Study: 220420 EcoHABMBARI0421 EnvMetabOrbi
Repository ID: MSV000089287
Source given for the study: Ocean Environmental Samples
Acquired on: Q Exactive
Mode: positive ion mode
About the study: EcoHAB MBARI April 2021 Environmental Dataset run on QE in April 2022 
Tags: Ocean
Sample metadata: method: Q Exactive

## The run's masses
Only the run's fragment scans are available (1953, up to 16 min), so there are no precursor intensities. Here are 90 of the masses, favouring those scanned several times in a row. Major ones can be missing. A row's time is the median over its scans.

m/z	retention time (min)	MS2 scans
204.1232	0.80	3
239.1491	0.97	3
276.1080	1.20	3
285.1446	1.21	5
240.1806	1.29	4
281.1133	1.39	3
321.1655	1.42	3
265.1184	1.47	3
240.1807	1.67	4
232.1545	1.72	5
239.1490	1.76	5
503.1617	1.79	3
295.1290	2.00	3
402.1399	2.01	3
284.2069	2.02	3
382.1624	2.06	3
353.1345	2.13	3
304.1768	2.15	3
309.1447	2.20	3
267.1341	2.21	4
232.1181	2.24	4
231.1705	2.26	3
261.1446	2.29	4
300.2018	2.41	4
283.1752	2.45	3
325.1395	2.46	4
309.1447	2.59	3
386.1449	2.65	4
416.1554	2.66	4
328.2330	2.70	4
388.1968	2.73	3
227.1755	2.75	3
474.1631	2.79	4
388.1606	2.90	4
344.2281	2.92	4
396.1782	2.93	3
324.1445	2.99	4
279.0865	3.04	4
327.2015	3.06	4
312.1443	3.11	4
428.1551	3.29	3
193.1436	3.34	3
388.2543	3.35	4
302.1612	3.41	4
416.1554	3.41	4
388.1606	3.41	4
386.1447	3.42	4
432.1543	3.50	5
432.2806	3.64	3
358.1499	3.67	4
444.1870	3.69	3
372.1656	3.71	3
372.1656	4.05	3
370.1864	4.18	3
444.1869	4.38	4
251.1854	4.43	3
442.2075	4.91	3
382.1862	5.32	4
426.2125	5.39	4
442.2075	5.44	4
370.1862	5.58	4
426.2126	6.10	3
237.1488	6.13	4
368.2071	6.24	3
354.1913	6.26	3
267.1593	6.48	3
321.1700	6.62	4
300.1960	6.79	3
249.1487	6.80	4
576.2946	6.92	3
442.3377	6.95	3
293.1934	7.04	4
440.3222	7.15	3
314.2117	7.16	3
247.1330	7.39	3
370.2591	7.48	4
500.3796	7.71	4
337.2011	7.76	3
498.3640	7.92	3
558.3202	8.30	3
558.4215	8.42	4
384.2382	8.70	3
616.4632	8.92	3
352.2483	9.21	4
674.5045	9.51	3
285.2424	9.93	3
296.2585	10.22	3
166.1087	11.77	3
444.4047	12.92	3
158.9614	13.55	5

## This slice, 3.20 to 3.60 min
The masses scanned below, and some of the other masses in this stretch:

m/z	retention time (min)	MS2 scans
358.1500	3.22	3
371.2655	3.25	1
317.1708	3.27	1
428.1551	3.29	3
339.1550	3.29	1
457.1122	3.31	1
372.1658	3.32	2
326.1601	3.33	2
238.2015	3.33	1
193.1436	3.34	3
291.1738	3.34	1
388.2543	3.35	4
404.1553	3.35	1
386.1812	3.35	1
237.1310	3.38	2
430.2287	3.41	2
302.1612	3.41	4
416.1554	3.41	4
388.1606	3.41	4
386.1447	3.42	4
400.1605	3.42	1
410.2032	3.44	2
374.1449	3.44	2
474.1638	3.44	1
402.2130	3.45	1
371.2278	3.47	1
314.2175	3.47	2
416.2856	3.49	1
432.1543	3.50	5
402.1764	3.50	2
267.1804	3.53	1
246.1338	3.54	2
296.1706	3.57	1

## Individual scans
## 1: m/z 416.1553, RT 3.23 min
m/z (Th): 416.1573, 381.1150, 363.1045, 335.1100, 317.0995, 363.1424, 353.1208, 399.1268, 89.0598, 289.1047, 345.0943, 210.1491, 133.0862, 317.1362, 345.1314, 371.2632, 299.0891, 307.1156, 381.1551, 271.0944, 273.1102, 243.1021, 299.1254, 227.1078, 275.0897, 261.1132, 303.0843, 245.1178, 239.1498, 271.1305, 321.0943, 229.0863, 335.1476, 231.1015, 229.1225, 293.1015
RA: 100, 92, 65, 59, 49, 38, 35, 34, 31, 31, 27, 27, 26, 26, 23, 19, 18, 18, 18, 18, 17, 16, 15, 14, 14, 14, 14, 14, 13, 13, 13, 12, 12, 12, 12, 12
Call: Composition C18H26NO10+; not identified further. This scan alone may not settle the call.

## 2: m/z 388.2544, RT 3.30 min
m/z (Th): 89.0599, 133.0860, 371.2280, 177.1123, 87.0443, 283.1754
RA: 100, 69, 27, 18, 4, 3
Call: Octaethylene glycol, OCCOCCOCCOCCOCCOCCOCCOCCO; C16H34O9, [M+NH4]+. No standard was run. Likely class: Organooxygen compounds.
Candidates for C16H34O9 [M+NH4]+, with the chance of each: 0.91 Octaethylene glycol, OCCOCCOCCOCCOCCOCCOCCOCCO; 0.09 something else
Annotated peaks: 371.2280 = C16H35O9+ loss of NH3; 177.1123 = C8H17O4+ (*CCOCCOCCOCCO); 133.0860 = C6H13O3+ (*CCOCCOCCO); 89.0599 = C4H9O2+ (*CCOCCO); 87.0443 = C4H7O2+

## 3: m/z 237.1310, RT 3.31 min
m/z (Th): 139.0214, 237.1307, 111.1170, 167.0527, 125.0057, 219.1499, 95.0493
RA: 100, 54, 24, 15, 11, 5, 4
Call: Composition C14H21OS+; not identified further.
Annotated peaks: 237.1307 = precursor; 167.0527 = C9H11OS+ loss of C5H10; 139.0214 = C7H7OS+ loss of C7H14; 125.0057 = C6H5OS+; 111.1170 = C8H15+; 95.0493 = C6H7O+

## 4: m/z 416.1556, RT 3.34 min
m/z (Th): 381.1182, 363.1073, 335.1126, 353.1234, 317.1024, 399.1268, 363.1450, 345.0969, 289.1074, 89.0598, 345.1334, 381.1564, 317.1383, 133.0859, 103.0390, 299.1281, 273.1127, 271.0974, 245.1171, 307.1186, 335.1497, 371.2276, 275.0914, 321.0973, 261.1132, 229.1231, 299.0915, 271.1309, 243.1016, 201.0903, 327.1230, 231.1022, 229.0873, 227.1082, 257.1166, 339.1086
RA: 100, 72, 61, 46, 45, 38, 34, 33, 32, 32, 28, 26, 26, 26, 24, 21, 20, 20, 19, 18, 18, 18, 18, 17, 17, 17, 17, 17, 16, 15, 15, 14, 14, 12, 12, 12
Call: C18H26NO10+; most likely C18H22O10 as [M+NH4]+. No structure assigned.
Annotated peaks: 381.1182 = C18H21O9+ loss of H2O + NH3; 363.1073 = C18H19O8+ loss of 2 H2O + NH3; 353.1234 = C17H21O8+ loss of CH5NO2; 345.0969 = C18H17O7+; 339.1086 = C16H19O8+ loss of C2H7NO2; 335.1126 = C17H19O7+; 321.0973 = C16H17O7+; 317.1024 = C17H17O6+; 307.1186 = C16H19O6+; 299.0915 = C17H15O5+; 289.1074 = C16H17O5+; 275.0914 = C15H15O5+; 273.1127 = C16H17O4+; 271.0974 = C16H15O4+; 261.1132 = C15H17O4+; 257.1166 = C16H17O3+; 245.1171 = C15H17O3+; 243.1016 = C15H15O3+; 231.1022 = C14H15O3+; 229.1231 = C15H17O2+; 201.0903 = C13H13O2+; 133.0859 = C6H13O3+; 103.0390 = C4H7O3+; 89.0598 = C4H9O2+

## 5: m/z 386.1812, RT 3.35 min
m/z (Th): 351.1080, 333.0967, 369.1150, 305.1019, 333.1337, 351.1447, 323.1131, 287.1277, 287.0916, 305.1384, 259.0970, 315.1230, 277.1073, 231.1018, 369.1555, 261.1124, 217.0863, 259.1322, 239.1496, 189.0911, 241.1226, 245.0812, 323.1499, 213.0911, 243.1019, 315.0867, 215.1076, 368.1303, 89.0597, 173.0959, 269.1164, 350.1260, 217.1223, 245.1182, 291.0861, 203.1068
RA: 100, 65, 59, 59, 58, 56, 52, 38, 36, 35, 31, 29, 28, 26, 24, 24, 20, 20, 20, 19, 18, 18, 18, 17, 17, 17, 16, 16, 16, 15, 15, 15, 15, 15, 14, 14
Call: C18H28NO8+; most likely C18H24O8 as [M+NH4]+. No structure assigned.
Annotated peaks: 369.1555 = C18H25O8+ loss of NH3; 351.1447 = C18H23O7+ loss of H2O + NH3; 333.1337 = C18H21O6+ loss of 2 H2O + NH3; 323.1499 = C17H23O6+ loss of CH5NO2; 323.1131 = C16H19O7+; 315.1230 = C18H19O5+; 305.1384 = C17H21O5+; 305.1019 = C16H17O6+; 291.0861 = C15H15O6+; 287.1277 = C17H19O4+; 287.0916 = C16H15O5+; 277.1073 = C15H17O5+; 261.1124 = C15H17O4+; 259.1322 = C16H19O3+; 259.0970 = C15H15O4+; 245.1182 = C15H17O3+; 243.1019 = C15H15O3+; 241.1226 = C16H17O2+; 239.1496 = C10H23O6+; 217.1223 = C14H17O2+; 203.1068 = C13H15O2+; 189.0911 = C12H13O2+; 173.0959 = C12H13O+; 89.0597 = C4H9O2+

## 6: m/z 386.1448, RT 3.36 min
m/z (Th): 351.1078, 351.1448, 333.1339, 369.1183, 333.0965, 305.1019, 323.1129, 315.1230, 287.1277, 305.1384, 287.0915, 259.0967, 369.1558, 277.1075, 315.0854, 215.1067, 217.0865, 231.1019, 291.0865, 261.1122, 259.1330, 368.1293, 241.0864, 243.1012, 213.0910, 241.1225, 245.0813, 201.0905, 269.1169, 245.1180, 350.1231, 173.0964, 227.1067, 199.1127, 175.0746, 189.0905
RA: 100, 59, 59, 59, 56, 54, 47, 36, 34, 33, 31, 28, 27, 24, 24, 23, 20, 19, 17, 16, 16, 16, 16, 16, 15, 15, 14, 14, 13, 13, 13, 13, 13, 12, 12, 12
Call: C17H24NO9+; most likely C17H20O9 as [M+NH4]+. No structure assigned.
Annotated peaks: 369.1183 = C17H21O9+ loss of NH3; 351.1078 = C17H19O8+ loss of H2O + NH3; 350.1231 = C17H20NO7+ loss of 2 H2O; 333.0965 = C17H17O7+ loss of 2 H2O + NH3; 323.1129 = C16H19O7+ loss of CH5NO2; 305.1019 = C16H17O6+; 291.0865 = C15H15O6+; 287.0915 = C16H15O5+; 277.1075 = C15H17O5+; 261.1122 = C15H17O4+; 259.1330 = C16H19O3+; 259.0967 = C15H15O4+; 245.1180 = C15H17O3+; 245.0813 = C14H13O4+; 243.1012 = C15H15O3+; 241.1225 = C16H17O2+; 241.0864 = C15H13O3+; 231.1019 = C14H15O3+; 227.1067 = C15H15O2+; 217.0865 = C13H13O3+; 215.1067 = C14H15O2+; 213.0910 = C14H13O2+; 201.0905 = C13H13O2+; 199.1127 = C14H15O+; 189.0905 = C12H13O2+; 175.0746 = C11H11O2+; 173.0964 = C12H13O+

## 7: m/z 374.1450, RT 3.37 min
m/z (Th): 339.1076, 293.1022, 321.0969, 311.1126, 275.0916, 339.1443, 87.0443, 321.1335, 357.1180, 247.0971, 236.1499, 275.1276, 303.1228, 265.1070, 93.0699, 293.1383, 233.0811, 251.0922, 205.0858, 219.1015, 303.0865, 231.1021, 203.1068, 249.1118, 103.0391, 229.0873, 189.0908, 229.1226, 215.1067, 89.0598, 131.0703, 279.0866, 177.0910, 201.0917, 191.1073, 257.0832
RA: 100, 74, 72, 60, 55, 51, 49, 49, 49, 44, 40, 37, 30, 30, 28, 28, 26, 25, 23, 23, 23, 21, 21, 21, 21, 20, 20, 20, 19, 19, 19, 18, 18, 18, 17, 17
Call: Composition C16H24NO9+; not identified further.
Annotated peaks: 357.1180 = C16H21O9+ loss of NH3; 339.1076 = C16H19O8+ loss of H2O + NH3; 321.0969 = C16H17O7+ loss of 2 H2O + NH3; 311.1126 = C15H19O7+ loss of CH5NO2; 303.0865 = C16H15O6+; 293.1022 = C15H17O6+; 279.0866 = C14H15O6+; 275.0916 = C15H15O5+; 265.1070 = C14H17O5+; 251.0922 = C13H15O5+; 249.1118 = C14H17O4+; 247.0971 = C14H15O4+; 233.0811 = C13H13O4+; 231.1021 = C14H15O3+; 229.1226 = C15H17O2+; 219.1015 = C13H15O3+; 215.1067 = C14H15O2+; 205.0858 = C12H13O3+; 203.1068 = C13H15O2+; 201.0917 = C13H13O2+; 191.1073 = C12H15O2+; 189.0908 = C12H13O2+; 177.0910 = C11H13O2+; 131.0703 = C6H11O3+; 103.0391 = C4H7O3+; 93.0699 = C7H9+; 89.0598 = C4H9O2+; 87.0443 = C4H7O2+

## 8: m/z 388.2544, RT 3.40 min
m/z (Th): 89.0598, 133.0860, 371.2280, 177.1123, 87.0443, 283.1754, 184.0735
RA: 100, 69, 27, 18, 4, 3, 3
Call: Octaethylene glycol, OCCOCCOCCOCCOCCOCCOCCOCCO; C16H34O9, [M+NH4]+. No standard was run.
Candidates for C16H34O9 [M+NH4]+, with the chance of each: 0.90 Octaethylene glycol, OCCOCCOCCOCCOCCOCCOCCOCCO; 0.10 something else
Annotated peaks: 371.2280 = C16H35O9+ loss of NH3; 177.1123 = C8H17O4+ (*CCOCCOCCOCCO); 133.0860 = C6H13O3+ (*CCOCCOCCO); 89.0598 = C4H9O2+ (*CCOCCO); 87.0443 = C4H7O2+

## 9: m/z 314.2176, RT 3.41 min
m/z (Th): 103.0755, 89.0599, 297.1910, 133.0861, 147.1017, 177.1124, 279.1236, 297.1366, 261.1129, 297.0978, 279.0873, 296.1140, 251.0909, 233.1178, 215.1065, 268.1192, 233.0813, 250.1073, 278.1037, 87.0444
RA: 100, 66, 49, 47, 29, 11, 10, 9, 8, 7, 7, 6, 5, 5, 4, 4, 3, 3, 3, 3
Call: C13H32NO7+; most likely C13H28O7 as [M+NH4]+. No structure assigned.
Candidates for C13H28O7 [M+NH4]+, with the chance of each: 0.46 hexaethylene glycol monomethyl ether, COCCOCCOCCOCCOCCOCCO; 0.54 something else
Annotated peaks: 297.1910 = C13H29O7+ loss of NH3; 147.1017 = C7H15O3+; 133.0861 = C6H13O3+; 103.0755 = C5H11O2+; 89.0599 = C4H9O2+

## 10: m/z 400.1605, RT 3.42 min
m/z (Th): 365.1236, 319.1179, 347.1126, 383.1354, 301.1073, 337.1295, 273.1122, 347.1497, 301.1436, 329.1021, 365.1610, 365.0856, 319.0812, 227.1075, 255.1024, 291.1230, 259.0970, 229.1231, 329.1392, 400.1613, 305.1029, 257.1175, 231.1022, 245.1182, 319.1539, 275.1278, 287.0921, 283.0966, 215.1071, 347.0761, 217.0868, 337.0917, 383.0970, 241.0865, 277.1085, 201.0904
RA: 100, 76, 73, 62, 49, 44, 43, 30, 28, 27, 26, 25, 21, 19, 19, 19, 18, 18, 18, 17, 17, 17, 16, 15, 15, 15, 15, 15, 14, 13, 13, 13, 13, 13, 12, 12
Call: C18H26NO9+; most likely C18H22O9 as [M+NH4]+. No structure assigned.
Annotated peaks: 400.1613 = precursor; 365.1236 = C18H21O8+ loss of H2O + NH3; 347.1126 = C18H19O7+ loss of 2 H2O + NH3; 337.1295 = C17H21O7+ loss of CH5NO2; 337.0917 = C16H17O8+; 329.1021 = C18H17O6+; 319.1179 = C17H19O6+; 319.0812 = C16H15O7+; 305.1029 = C16H17O6+; 301.1073 = C17H17O5+; 291.1230 = C16H19O5+; 287.0921 = C16H15O5+; 283.0966 = C17H15O4+; 275.1278 = C16H19O4+; 273.1122 = C16H17O4+; 259.0970 = C15H15O4+; 257.1175 = C16H17O3+; 255.1024 = C16H15O3+; 245.1182 = C15H17O3+; 241.0865 = C15H13O3+; 231.1022 = C14H15O3+; 229.1231 = C15H17O2+; 227.1075 = C15H15O2+; 217.0868 = C13H13O3+; 215.1071 = C14H15O2+; 201.0904 = C13H13O2+

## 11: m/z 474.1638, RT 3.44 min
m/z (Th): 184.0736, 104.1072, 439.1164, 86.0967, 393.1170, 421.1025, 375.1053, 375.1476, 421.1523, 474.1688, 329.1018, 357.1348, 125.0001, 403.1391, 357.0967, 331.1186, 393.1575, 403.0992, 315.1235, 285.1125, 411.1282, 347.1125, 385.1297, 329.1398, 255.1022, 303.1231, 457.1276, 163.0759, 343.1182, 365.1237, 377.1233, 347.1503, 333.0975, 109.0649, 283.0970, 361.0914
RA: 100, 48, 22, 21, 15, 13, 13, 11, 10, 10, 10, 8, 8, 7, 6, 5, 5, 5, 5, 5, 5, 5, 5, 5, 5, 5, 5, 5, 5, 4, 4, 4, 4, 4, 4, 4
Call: Small ions: 104.1072 C5H14NO+, 86.0967 C5H12N+. Commonly read as 104.1072 (choline), though other structures fit. Ranked ion formulas (unconfirmed): C24H25N3NaO6+ 0.16. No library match.

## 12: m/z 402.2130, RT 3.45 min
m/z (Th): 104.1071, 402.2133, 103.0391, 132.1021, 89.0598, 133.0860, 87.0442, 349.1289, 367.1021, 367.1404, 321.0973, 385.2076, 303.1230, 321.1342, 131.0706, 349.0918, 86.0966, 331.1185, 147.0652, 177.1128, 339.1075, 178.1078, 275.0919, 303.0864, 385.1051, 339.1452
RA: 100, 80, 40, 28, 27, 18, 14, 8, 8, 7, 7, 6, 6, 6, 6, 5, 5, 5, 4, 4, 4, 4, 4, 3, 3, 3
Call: Small ions: 133.0860 C6H13O3+, 132.1021 C6H14NO2+, 131.0706 C6H11O3+, 104.1071 C5H14NO+, 103.0391 C4H7O3+, 89.0598 C4H9O2+, 87.0442 C4H7O2+, 86.0966 C5H12N+. Commonly read as 133.0860 (polyethylene glycol unit), 104.1071 (choline), 89.0598 (polyethylene glycol unit), though other structures fit. Ranked ion formulas (unconfirmed): C19H32NO8+ 0.47. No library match.

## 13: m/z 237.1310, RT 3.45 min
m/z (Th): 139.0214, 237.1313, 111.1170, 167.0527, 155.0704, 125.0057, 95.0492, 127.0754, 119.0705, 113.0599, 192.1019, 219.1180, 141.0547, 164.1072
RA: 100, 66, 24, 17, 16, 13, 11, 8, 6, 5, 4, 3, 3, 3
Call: Composition C14H21OS+; not identified further.
Annotated peaks: 237.1313 = precursor; 167.0527 = C9H11OS+ loss of C5H10; 139.0214 = C7H7OS+ loss of C7H14; 125.0057 = C6H5OS+; 111.1170 = C8H15+; 95.0492 = C6H7O+

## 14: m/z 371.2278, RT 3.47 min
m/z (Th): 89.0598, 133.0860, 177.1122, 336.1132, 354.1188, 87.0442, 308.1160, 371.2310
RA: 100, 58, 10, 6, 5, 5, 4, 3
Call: [M+H]+ of C16H34O9; best candidate, uncertain: Octaethylene glycol, OCCOCCOCCOCCOCCOCCOCCOCCO.
Candidates for C16H34O9 [M+H]+, with the chance of each: 0.65 Octaethylene glycol, OCCOCCOCCOCCOCCOCCOCCOCCO; 0.35 something else
Annotated peaks: 371.2310 = precursor; 177.1122 = C8H17O4+; 133.0860 = C6H13O3+; 89.0598 = C4H9O2+; 87.0442 = C4H7O2+

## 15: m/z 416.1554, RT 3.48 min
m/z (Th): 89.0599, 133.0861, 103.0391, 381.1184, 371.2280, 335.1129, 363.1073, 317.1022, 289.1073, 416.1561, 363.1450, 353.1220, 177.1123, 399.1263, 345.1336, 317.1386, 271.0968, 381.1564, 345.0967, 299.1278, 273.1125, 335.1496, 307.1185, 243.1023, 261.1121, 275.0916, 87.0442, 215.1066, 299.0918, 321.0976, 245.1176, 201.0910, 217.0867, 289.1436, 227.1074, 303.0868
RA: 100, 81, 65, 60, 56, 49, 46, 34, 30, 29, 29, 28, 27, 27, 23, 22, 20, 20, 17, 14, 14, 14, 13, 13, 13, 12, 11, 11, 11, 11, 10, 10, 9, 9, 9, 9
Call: C18H26NO10+; most likely C18H22O10 as [M+NH4]+. No structure assigned.
Annotated peaks: 416.1561 = precursor; 381.1184 = C18H21O9+ loss of H2O + NH3; 363.1073 = C18H19O8+ loss of 2 H2O + NH3; 345.0967 = C18H17O7+; 335.1129 = C17H19O7+; 321.0976 = C16H17O7+; 317.1022 = C17H17O6+; 307.1185 = C16H19O6+; 303.0868 = C16H15O6+; 299.0918 = C17H15O5+; 289.1436 = C17H21O4+; 289.1073 = C16H17O5+; 275.0916 = C15H15O5+; 273.1125 = C16H17O4+; 271.0968 = C16H15O4+; 261.1121 = C15H17O4+; 245.1176 = C15H17O3+; 243.1023 = C15H15O3+; 227.1074 = C15H15O2+; 217.0867 = C13H13O3+; 215.1066 = C14H15O2+; 201.0910 = C13H13O2+; 177.1123 = C8H17O4+; 133.0861 = C6H13O3+; 103.0391 = C4H7O3+; 89.0599 = C4H9O2+; 87.0442 = C4H7O2+

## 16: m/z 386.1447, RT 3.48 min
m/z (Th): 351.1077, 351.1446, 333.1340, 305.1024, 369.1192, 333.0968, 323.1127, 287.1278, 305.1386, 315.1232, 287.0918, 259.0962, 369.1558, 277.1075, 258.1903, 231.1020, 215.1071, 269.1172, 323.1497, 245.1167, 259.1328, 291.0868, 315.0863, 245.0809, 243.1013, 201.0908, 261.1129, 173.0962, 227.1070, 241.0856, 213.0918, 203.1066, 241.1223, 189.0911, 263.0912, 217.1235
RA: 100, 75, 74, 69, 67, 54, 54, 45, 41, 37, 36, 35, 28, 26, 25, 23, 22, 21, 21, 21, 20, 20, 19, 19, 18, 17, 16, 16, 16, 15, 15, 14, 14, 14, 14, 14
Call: C17H24NO9+; most likely C17H20O9 as [M+NH4]+. No structure assigned.
Annotated peaks: 369.1192 = C17H21O9+ loss of NH3; 351.1077 = C17H19O8+ loss of H2O + NH3; 333.0968 = C17H17O7+ loss of 2 H2O + NH3; 323.1127 = C16H19O7+ loss of CH5NO2; 315.0863 = C17H15O6+; 305.1024 = C16H17O6+; 291.0868 = C15H15O6+; 287.0918 = C16H15O5+; 277.1075 = C15H17O5+; 263.0912 = C14H15O5+; 261.1129 = C15H17O4+; 259.1328 = C16H19O3+; 259.0962 = C15H15O4+; 245.1167 = C15H17O3+; 245.0809 = C14H13O4+; 243.1013 = C15H15O3+; 241.1223 = C16H17O2+; 241.0856 = C15H13O3+; 231.1020 = C14H15O3+; 227.1070 = C15H15O2+; 215.1071 = C14H15O2+; 213.0918 = C14H13O2+; 203.1066 = C13H15O2+; 201.0908 = C13H13O2+; 189.0911 = C12H13O2+; 173.0962 = C12H13O+

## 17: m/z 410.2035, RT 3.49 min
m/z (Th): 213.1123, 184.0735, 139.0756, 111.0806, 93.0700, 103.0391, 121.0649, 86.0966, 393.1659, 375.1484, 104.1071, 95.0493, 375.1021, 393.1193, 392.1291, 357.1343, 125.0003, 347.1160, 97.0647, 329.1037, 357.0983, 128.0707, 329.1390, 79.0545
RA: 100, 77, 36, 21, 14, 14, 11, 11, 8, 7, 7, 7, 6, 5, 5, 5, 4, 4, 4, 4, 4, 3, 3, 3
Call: Precursor loses C12H20O10 to 86.0966. Small ions: 139.0756 C8H11O2+, 121.0649 C8H9O+, 111.0806 C7H11O+, 104.1071 C5H14NO+, 103.0391 C4H7O3+, 95.0493 C6H7O+, 93.0700 C7H9+, 86.0966 C5H12N+. No confident formula. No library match.

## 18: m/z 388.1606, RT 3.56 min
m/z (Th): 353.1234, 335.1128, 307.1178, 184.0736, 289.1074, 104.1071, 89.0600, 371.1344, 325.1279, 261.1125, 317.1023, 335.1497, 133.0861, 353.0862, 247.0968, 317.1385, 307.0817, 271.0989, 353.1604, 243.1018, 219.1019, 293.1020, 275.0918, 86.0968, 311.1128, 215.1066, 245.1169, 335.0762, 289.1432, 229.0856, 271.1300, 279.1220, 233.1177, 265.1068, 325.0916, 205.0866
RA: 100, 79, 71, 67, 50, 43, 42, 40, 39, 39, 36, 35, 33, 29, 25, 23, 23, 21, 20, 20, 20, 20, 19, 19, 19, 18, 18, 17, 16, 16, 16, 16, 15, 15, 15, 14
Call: Precursor loses NH3 to 371.1344, H2O + NH3 to 353.1234. Ranked ion formulas (unconfirmed): C17H26NO9+ 0.89. If C17H26NO9+: assigned ions: 371.1344 C17H23O9+, 353.1234 C17H21O8+, 335.1128 C17H19O7+, 325.1279 C16H21O7+, 325.0916 C15H17O8+, 317.1023 C17H17O6+, 311.1128 C15H19O7+, 307.1178 C16H19O6+, 307.0817 C15H15O7+, 293.1020 C15H17O6+, 289.1074 C16H17O5+, 279.1220 C15H19O5+, 275.0918 C15H15O5+, 265.1068 C14H17O5+, 261.1125 C15H17O4+, 247.0968 C14H15O4+, 245.1169 C15H17O3+, 243.1018 C15H15O3+, 233.1177 C14H17O3+, 229.0856 C14H13O3+, 219.1019 C13H15O3+, 215.1066 C14H15O2+, 205.0866 C12H13O3+, 133.0861 C6H13O3+, 89.0600 C4H9O2+. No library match.

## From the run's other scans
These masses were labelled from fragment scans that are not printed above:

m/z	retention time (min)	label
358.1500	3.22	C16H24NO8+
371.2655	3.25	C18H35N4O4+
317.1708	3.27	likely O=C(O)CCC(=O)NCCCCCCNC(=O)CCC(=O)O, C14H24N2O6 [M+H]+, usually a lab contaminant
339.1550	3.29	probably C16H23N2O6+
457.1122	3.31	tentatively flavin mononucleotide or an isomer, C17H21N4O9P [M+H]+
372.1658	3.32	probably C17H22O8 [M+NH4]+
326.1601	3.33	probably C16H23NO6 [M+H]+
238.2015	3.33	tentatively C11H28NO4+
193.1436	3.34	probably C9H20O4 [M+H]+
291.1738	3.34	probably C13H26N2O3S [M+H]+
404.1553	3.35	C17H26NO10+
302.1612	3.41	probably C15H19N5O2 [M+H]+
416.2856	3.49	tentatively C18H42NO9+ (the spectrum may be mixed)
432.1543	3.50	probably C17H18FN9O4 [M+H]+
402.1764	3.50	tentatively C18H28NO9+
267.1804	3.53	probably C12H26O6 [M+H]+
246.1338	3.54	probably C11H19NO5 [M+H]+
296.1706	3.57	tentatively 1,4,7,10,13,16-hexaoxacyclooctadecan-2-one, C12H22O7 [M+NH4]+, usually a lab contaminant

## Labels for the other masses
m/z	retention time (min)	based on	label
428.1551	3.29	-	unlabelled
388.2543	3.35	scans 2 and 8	Octaethylene glycol, C16H34O9 [M+NH4]+, usually a lab contaminant
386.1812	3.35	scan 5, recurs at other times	probably C18H24O8 [M+NH4]+ (perhaps background, or a peak's tail)
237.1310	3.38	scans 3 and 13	C14H21OS+
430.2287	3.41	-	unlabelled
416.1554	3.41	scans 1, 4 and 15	probably C18H22O10 [M+NH4]+
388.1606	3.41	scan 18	unlabelled
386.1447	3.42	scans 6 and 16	probably C17H20O9 [M+NH4]+
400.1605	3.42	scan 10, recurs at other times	probably C18H22O9 [M+NH4]+ (perhaps background, or a peak's tail)
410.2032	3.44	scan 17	unlabelled
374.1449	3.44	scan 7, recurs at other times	C16H24NO9+ (perhaps background, or a peak's tail)
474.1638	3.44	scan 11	unlabelled
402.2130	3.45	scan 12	unlabelled
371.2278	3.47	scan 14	tentatively Octaethylene glycol, C16H34O9 [M+H]+, usually a lab contaminant
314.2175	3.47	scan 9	probably C13H28O7 [M+NH4]+